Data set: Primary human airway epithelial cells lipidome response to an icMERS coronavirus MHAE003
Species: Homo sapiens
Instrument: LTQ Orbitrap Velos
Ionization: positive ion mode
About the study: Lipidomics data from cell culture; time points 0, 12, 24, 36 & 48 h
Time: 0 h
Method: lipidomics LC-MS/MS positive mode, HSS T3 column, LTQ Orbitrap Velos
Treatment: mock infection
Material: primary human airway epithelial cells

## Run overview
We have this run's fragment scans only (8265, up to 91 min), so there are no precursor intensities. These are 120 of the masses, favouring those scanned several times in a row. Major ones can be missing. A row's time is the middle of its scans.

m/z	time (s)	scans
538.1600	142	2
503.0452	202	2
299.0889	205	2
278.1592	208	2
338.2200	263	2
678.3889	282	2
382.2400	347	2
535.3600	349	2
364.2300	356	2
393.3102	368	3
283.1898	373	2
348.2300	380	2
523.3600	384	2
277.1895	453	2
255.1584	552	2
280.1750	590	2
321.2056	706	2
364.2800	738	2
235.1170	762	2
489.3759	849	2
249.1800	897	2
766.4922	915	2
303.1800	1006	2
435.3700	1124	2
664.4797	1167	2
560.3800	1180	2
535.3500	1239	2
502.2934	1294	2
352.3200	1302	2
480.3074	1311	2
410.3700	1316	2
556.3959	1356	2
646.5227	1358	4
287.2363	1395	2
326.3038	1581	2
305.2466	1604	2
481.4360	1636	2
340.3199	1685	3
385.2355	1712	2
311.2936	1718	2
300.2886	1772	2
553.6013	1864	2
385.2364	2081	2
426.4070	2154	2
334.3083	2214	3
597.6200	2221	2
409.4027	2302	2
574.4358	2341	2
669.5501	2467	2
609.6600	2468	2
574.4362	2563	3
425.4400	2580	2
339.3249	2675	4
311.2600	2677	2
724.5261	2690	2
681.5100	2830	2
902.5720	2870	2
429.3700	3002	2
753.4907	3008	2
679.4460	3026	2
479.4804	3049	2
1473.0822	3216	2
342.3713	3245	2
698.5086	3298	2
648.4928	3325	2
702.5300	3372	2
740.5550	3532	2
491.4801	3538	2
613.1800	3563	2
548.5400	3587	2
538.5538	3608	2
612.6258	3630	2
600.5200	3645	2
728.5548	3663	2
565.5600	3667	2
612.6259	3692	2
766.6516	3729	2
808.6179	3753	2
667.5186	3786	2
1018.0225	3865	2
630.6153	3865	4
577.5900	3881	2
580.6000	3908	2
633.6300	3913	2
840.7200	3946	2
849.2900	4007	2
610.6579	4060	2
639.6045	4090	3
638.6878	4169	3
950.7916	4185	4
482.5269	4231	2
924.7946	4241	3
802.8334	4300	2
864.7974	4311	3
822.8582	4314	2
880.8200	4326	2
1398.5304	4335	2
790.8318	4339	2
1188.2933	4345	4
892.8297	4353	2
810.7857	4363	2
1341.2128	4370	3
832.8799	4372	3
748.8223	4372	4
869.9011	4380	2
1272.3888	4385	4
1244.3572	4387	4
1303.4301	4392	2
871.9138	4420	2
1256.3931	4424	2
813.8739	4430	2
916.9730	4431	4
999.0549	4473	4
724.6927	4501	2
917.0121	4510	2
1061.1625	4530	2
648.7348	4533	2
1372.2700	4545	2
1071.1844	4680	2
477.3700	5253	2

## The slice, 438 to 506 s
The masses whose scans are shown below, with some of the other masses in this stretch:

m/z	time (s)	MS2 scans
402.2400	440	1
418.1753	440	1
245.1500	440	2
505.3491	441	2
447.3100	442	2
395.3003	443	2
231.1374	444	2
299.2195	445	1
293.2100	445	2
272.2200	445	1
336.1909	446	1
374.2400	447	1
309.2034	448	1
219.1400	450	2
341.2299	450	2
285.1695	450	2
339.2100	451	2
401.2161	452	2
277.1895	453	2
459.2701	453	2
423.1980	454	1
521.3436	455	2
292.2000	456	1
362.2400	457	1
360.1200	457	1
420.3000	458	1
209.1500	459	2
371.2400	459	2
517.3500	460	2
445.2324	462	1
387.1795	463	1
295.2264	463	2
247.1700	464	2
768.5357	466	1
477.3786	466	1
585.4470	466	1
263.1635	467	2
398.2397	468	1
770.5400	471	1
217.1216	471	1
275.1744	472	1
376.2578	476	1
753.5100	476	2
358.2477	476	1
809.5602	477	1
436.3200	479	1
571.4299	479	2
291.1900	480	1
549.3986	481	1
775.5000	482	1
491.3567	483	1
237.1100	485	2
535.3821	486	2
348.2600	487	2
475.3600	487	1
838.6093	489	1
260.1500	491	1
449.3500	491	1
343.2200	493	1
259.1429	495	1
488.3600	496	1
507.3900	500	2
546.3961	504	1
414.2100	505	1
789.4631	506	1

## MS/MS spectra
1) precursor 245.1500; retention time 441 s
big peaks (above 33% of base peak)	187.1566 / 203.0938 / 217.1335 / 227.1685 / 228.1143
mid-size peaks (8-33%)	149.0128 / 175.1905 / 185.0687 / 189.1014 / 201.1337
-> Best ion formula, uncertain: C14H22NaO2+. This ion alone may not settle the call. Much of the strong signal is not assigned to this ion.

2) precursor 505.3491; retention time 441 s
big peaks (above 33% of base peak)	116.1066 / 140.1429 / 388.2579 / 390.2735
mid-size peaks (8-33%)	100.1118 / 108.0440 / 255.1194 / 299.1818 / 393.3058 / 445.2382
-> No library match. No confident formula. Small ions: 140.1429 C9H18N+, 100.1118 C6H14N+.

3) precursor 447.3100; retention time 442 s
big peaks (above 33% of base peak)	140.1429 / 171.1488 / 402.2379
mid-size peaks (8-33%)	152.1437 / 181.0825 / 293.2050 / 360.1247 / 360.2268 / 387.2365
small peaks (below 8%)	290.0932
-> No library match. No confident formula. Small ions: 152.1437 C10H18N+, 140.1429 C9H18N+.

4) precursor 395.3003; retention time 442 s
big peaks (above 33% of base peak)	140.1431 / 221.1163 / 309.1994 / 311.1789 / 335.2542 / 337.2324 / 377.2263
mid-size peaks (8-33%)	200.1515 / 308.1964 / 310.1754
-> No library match. No confident formula. Small ions: 140.1431 C9H18N+.

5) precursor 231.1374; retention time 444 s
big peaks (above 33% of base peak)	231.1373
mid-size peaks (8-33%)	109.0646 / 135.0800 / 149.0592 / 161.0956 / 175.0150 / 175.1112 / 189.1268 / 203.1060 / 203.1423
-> Ion formula C15H19O2+; adduct and structure open. Confidence 0.99.
Fragment ions:
  m/z 109.0646 C7H9O+
  m/z 135.0800 C9H11O+
  m/z 149.0592 C9H9O2+
  m/z 161.0956 C11H13O+
  m/z 175.1112 C12H15O+
  m/z 189.1268 C13H17O+
  m/z 203.1060 C13H15O2+
  m/z 203.1423 C14H19O+
  m/z 231.1373 C15H19O2+ precursor

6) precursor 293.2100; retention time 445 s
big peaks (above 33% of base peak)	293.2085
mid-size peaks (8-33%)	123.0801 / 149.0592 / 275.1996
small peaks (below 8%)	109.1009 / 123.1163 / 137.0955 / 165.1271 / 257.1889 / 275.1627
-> Ion formula C18H29O3+; adduct and structure open. Confidence 0.99.
Fragment ions:
  m/z 109.1009 C8H13+
  m/z 123.0801 C8H11O+
  m/z 123.1163 C9H15+
  m/z 137.0955 C9H13O+
  m/z 149.0592 C9H9O2+
  m/z 165.1271 C11H17O+
  m/z 257.1889 C18H25O+
  m/z 275.1996 C18H27O2+
  m/z 293.2085 C18H29O3+ precursor

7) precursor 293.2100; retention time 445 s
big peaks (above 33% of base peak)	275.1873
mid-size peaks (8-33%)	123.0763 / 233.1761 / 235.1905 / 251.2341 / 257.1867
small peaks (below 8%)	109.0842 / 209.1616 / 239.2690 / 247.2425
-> Ion formula C18H29O3+; adduct and structure open. A better scan would help confirm this. Much of the strong signal is not assigned to this ion.

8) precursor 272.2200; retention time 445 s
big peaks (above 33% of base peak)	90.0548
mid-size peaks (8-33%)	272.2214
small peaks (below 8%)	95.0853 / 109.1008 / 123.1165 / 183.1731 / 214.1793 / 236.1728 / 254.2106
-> Likely 2-(dodecanoylamino)propanoic acid, CCCCCCCCCCCC(=O)NC(C)C(=O)O or a close isomer (C15H29NO3, [M+H]+). Confidence 0.82. Likely class: Carboxylic acids and derivatives.
Chance of each structure for C15H29NO3 [M+H]+:
  2-(dodecanoylamino)propanoic acid, CCCCCCCCCCCC(=O)NC(C)C(=O)O: 30%
  N-Dodecanoyl-N-methylglycine, CCCCCCCCCCCC(=O)N(C)CC(=O)O: 17%
  none of these: 53%
Fragment ions:
  m/z 90.0548 C3H8NO2+
  m/z 95.0853 C7H11+
  m/z 272.2214 C15H30NO3+ precursor

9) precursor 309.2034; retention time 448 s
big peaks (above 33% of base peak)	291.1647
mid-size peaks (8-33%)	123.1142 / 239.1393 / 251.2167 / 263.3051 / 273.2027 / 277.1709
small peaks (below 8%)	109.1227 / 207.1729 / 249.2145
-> Best ion formula, uncertain: C18H29O4+. A better scan would help confirm this. Much of the strong signal is not assigned to this ion.

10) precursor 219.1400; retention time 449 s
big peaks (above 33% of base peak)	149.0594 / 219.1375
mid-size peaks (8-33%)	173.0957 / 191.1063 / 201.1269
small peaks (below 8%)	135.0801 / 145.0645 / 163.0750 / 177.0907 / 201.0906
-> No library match. No confident formula.

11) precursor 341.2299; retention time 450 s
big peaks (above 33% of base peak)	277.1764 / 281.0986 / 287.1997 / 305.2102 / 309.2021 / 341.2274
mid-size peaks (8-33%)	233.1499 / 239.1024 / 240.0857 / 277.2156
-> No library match. No confident formula. Losses from the precursor: 2 H2O to 305.2102, 3 H2O to 287.1997, CH2O2 + H2O to 277.2156.

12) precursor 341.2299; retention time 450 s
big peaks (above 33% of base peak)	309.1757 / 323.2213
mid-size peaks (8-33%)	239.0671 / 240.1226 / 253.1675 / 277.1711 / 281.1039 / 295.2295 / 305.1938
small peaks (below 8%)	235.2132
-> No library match. No confident formula. Losses from the precursor: H2O to 323.2213.

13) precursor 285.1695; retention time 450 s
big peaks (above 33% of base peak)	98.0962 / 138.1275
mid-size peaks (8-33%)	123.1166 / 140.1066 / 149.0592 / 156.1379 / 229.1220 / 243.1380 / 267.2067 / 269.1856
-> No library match. Ranked ion formulas (unconfirmed): C16H21N4O+ 0.18. Losses from the precursor: C6H10O5 to 123.1166. Small ions: 138.1275 C9H16N+, 123.1166 C9H15+, 98.0962 C6H12N+.

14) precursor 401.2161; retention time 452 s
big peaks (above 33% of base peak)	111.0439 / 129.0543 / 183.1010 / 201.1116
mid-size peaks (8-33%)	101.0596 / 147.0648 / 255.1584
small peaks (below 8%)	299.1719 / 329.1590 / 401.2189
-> Ion formula C20H33O8+; adduct and structure open. Confidence 1.00. Likely class: Carboxylic acids and derivatives.
Fragment ions:
  m/z 101.0596 C5H9O2+
  m/z 111.0439 C6H7O2+
  m/z 129.0543 C6H9O3+
  m/z 147.0648 C6H11O4+
  m/z 183.1010 C10H15O3+
  m/z 201.1116 C10H17O4+
  m/z 255.1584 C14H23O4+
  m/z 401.2189 C20H33O8+ precursor

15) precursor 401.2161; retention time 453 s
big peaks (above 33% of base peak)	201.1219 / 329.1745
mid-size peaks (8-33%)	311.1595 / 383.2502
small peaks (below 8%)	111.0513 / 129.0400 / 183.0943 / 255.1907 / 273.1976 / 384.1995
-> Ion formula C20H33O8+; adduct and structure open. A better scan would help confirm this. Much of the strong signal is not assigned to this ion.

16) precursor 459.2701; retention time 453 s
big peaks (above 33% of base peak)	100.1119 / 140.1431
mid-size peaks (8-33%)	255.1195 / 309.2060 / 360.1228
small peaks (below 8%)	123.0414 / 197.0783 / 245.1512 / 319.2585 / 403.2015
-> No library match. No confident formula. Small ions: 140.1431 C9H18N+, 100.1119 C6H14N+.

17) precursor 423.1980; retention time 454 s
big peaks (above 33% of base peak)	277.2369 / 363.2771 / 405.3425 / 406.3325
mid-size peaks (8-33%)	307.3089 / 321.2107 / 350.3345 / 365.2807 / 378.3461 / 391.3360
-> Ion formula C20H32NaO8+; adduct and structure open. This ion alone may not settle the call. Much of the strong signal is not assigned to this ion.

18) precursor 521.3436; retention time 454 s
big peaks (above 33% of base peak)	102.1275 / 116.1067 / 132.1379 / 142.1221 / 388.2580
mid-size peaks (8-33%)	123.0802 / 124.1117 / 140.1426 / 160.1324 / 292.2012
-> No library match. No confident formula. Small ions: 140.1426 C9H18N+, 132.1379 C7H18NO+, 124.1117 C8H14N+, 102.1275 C6H16N+.

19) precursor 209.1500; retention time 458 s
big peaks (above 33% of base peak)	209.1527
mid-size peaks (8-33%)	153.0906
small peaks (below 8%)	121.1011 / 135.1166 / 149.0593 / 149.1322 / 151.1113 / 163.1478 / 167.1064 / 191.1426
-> Ion formula C13H21O2+; adduct and structure open. Confidence 0.92.
Fragment ions:
  m/z 121.1011 C9H13+
  m/z 135.1166 C10H15+
  m/z 149.1322 C11H17+
  m/z 151.1113 C10H15O+
  m/z 153.0906 C9H13O2+
  m/z 163.1478 C12H19+
  m/z 167.1064 C10H15O2+
  m/z 191.1426 C13H19O+
  m/z 209.1527 C13H21O2+ precursor

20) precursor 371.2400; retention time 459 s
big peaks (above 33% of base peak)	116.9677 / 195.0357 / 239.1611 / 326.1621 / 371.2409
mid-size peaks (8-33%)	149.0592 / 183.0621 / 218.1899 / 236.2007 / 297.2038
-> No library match. No confident formula.

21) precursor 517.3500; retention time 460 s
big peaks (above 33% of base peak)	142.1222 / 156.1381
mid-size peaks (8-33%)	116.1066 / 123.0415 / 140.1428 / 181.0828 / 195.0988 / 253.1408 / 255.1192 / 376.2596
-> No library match. No confident formula. Small ions: 140.1428 C9H18N+.

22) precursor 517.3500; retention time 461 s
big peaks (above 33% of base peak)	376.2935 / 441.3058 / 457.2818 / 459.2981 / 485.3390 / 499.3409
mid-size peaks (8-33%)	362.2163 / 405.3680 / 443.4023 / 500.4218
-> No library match. No confident formula. Losses from the precursor: H2O to 499.3409.

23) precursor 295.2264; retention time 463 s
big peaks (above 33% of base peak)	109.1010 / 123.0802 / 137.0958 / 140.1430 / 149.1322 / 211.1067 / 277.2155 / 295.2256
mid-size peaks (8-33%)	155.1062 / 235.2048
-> Ion formula C18H31O3+; adduct and structure open. Confidence 0.99.
Fragment ions:
  m/z 109.1010 C8H13+
  m/z 123.0802 C8H11O+
  m/z 137.0958 C9H13O+
  m/z 149.1322 C11H17+
  m/z 155.1062 C9H15O2+
  m/z 235.2048 C16H27O+
  m/z 277.2155 C18H29O2+
  m/z 295.2256 C18H31O3+ precursor

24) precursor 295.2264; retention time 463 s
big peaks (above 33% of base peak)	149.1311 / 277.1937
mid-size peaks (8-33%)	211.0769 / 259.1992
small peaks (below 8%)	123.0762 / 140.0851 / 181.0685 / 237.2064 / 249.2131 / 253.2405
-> Best ion formula, uncertain: C18H31O3+. A better scan would help confirm this. Much of the strong signal is not assigned to this ion.

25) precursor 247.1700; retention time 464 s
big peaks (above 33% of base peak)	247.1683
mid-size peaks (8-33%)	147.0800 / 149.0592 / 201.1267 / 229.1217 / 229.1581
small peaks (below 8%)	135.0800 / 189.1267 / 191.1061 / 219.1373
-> Ion formula C16H23O2+; adduct and structure open. Confidence 1.00.
Fragment ions:
  m/z 135.0800 C9H11O+
  m/z 147.0800 C10H11O+
  m/z 149.0592 C9H9O2+
  m/z 189.1267 C13H17O+
  m/z 191.1061 C12H15O2+
  m/z 201.1267 C14H17O+
  m/z 219.1373 C14H19O2+
  m/z 229.1581 C16H21O+
  m/z 247.1683 C16H23O2+ precursor

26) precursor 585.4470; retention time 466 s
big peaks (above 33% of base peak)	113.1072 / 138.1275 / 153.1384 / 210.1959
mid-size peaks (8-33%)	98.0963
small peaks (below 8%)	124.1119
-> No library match. No confident formula. Small ions: 153.1384 C9H17N2+, 138.1275 C9H16N+, 113.1072 C6H13N2+, 98.0963 C6H12N+.

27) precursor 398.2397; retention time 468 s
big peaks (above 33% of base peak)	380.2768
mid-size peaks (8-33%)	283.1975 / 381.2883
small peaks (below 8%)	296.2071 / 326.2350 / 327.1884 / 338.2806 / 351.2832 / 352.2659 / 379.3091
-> Best ion formula, uncertain: C21H33N3NaO3+. This ion alone may not settle the call. Much of the strong signal is not assigned to this ion.

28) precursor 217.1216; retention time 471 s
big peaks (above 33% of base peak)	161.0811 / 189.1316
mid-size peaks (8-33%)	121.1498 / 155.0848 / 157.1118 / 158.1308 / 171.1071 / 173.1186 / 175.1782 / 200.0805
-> Best ion formula, uncertain: C14H17O2+. A better scan would help confirm this. Much of the strong signal is not assigned to this ion.

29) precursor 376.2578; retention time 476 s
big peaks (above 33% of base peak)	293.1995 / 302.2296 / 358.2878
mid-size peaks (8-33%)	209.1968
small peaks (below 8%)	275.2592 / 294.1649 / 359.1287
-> Ion formula C21H34N3O3+; adduct and structure open. This ion alone may not settle the call.

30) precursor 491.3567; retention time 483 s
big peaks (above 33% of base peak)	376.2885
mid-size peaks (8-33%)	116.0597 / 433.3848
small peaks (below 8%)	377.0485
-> Best ion formula, uncertain: C27H47N4O4+. Confidence 0.65.
Fragment ions:
  m/z 376.2885 C26H36N2+•

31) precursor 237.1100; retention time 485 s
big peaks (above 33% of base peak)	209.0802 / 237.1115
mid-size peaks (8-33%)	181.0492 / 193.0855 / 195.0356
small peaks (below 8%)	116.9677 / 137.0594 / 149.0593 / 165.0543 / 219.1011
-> C13H17O4+; most likely C13H16O4 as [M+H]+. No structure assigned. Confidence 0.76.
Fragment ions:
  m/z 137.0594 C8H9O2+
  m/z 165.0543 C9H9O3+
  m/z 181.0492 C9H9O4+
  m/z 193.0855 C11H13O3+
  m/z 209.0802 C11H13O4+
  m/z 219.1011 C13H15O3+
  m/z 237.1115 C13H17O4+ precursor

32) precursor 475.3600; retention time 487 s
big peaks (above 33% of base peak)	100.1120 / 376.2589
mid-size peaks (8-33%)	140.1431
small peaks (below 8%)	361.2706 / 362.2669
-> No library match. No confident formula. Small ions: 140.1431 C9H18N+, 100.1120 C6H14N+.

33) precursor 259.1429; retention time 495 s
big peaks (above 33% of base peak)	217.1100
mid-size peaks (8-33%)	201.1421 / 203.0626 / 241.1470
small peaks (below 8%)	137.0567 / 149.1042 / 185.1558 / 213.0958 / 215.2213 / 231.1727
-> Ion formula C15H19N2O2+; adduct and structure open. A better scan would help confirm this. Confidence 0.97.
Fragment ions:
  m/z 217.1100 C13H15NO2+•

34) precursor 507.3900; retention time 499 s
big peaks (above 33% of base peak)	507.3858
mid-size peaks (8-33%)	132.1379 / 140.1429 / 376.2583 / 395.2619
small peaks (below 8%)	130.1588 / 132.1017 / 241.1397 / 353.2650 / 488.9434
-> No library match. No confident formula. Small ions: 140.1429 C9H18N+, 132.1379 C7H18NO+.

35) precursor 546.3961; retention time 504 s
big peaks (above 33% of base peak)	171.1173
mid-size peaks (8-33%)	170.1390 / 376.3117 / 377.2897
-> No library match. No confident formula. Small ions: 171.1173 C13H15+, 170.1390 C7H16N5+.

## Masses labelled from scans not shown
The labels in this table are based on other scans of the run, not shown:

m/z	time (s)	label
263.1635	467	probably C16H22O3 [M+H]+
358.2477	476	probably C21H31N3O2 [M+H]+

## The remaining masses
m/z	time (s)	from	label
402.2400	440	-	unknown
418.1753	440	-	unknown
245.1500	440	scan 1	tentatively C14H22NaO2+ (the spectrum may be mixed)
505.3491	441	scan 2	unknown
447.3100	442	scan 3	unknown
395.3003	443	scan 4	unknown
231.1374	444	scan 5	C15H19O2+
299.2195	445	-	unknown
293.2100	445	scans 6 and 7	C18H29O3+
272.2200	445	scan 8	likely 2-(dodecanoylamino)propanoic acid or an isomer, C15H29NO3 [M+H]+
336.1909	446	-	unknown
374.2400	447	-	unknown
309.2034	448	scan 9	tentatively C18H29O4+ (the spectrum may be mixed)
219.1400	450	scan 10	unknown
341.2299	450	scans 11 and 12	unknown
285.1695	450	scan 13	unknown
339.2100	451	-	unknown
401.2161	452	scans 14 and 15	C20H33O8+
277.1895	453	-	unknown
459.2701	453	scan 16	unknown
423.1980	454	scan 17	probably C20H32NaO8+ (the spectrum may be mixed)
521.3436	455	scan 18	unknown
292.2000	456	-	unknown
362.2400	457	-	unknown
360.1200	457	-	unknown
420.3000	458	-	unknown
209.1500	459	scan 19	C13H21O2+
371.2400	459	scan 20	unknown
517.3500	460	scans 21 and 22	unknown
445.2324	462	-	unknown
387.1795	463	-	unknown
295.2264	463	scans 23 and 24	C18H31O3+
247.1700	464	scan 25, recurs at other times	C16H23O2+ (perhaps background, or a peak's tail)
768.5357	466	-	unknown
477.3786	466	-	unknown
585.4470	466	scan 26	unknown
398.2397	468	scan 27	tentatively C21H33N3NaO3+ (the spectrum may be mixed)
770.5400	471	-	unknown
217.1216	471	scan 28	tentatively C14H17O2+ (the spectrum may be mixed)
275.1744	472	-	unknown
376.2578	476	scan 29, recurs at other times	probably C21H34N3O3+ (perhaps background, or a peak's tail)
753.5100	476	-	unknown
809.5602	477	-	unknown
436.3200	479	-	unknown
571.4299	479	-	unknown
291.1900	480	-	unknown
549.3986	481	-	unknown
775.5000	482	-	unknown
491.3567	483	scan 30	tentatively C27H47N4O4+
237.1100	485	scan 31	probably C13H16O4 [M+H]+
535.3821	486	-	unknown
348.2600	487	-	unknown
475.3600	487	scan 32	unknown
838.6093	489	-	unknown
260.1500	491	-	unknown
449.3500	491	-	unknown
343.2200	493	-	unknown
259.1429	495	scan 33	probably C15H19N2O2+
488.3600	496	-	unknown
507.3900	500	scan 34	unknown
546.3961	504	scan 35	unknown
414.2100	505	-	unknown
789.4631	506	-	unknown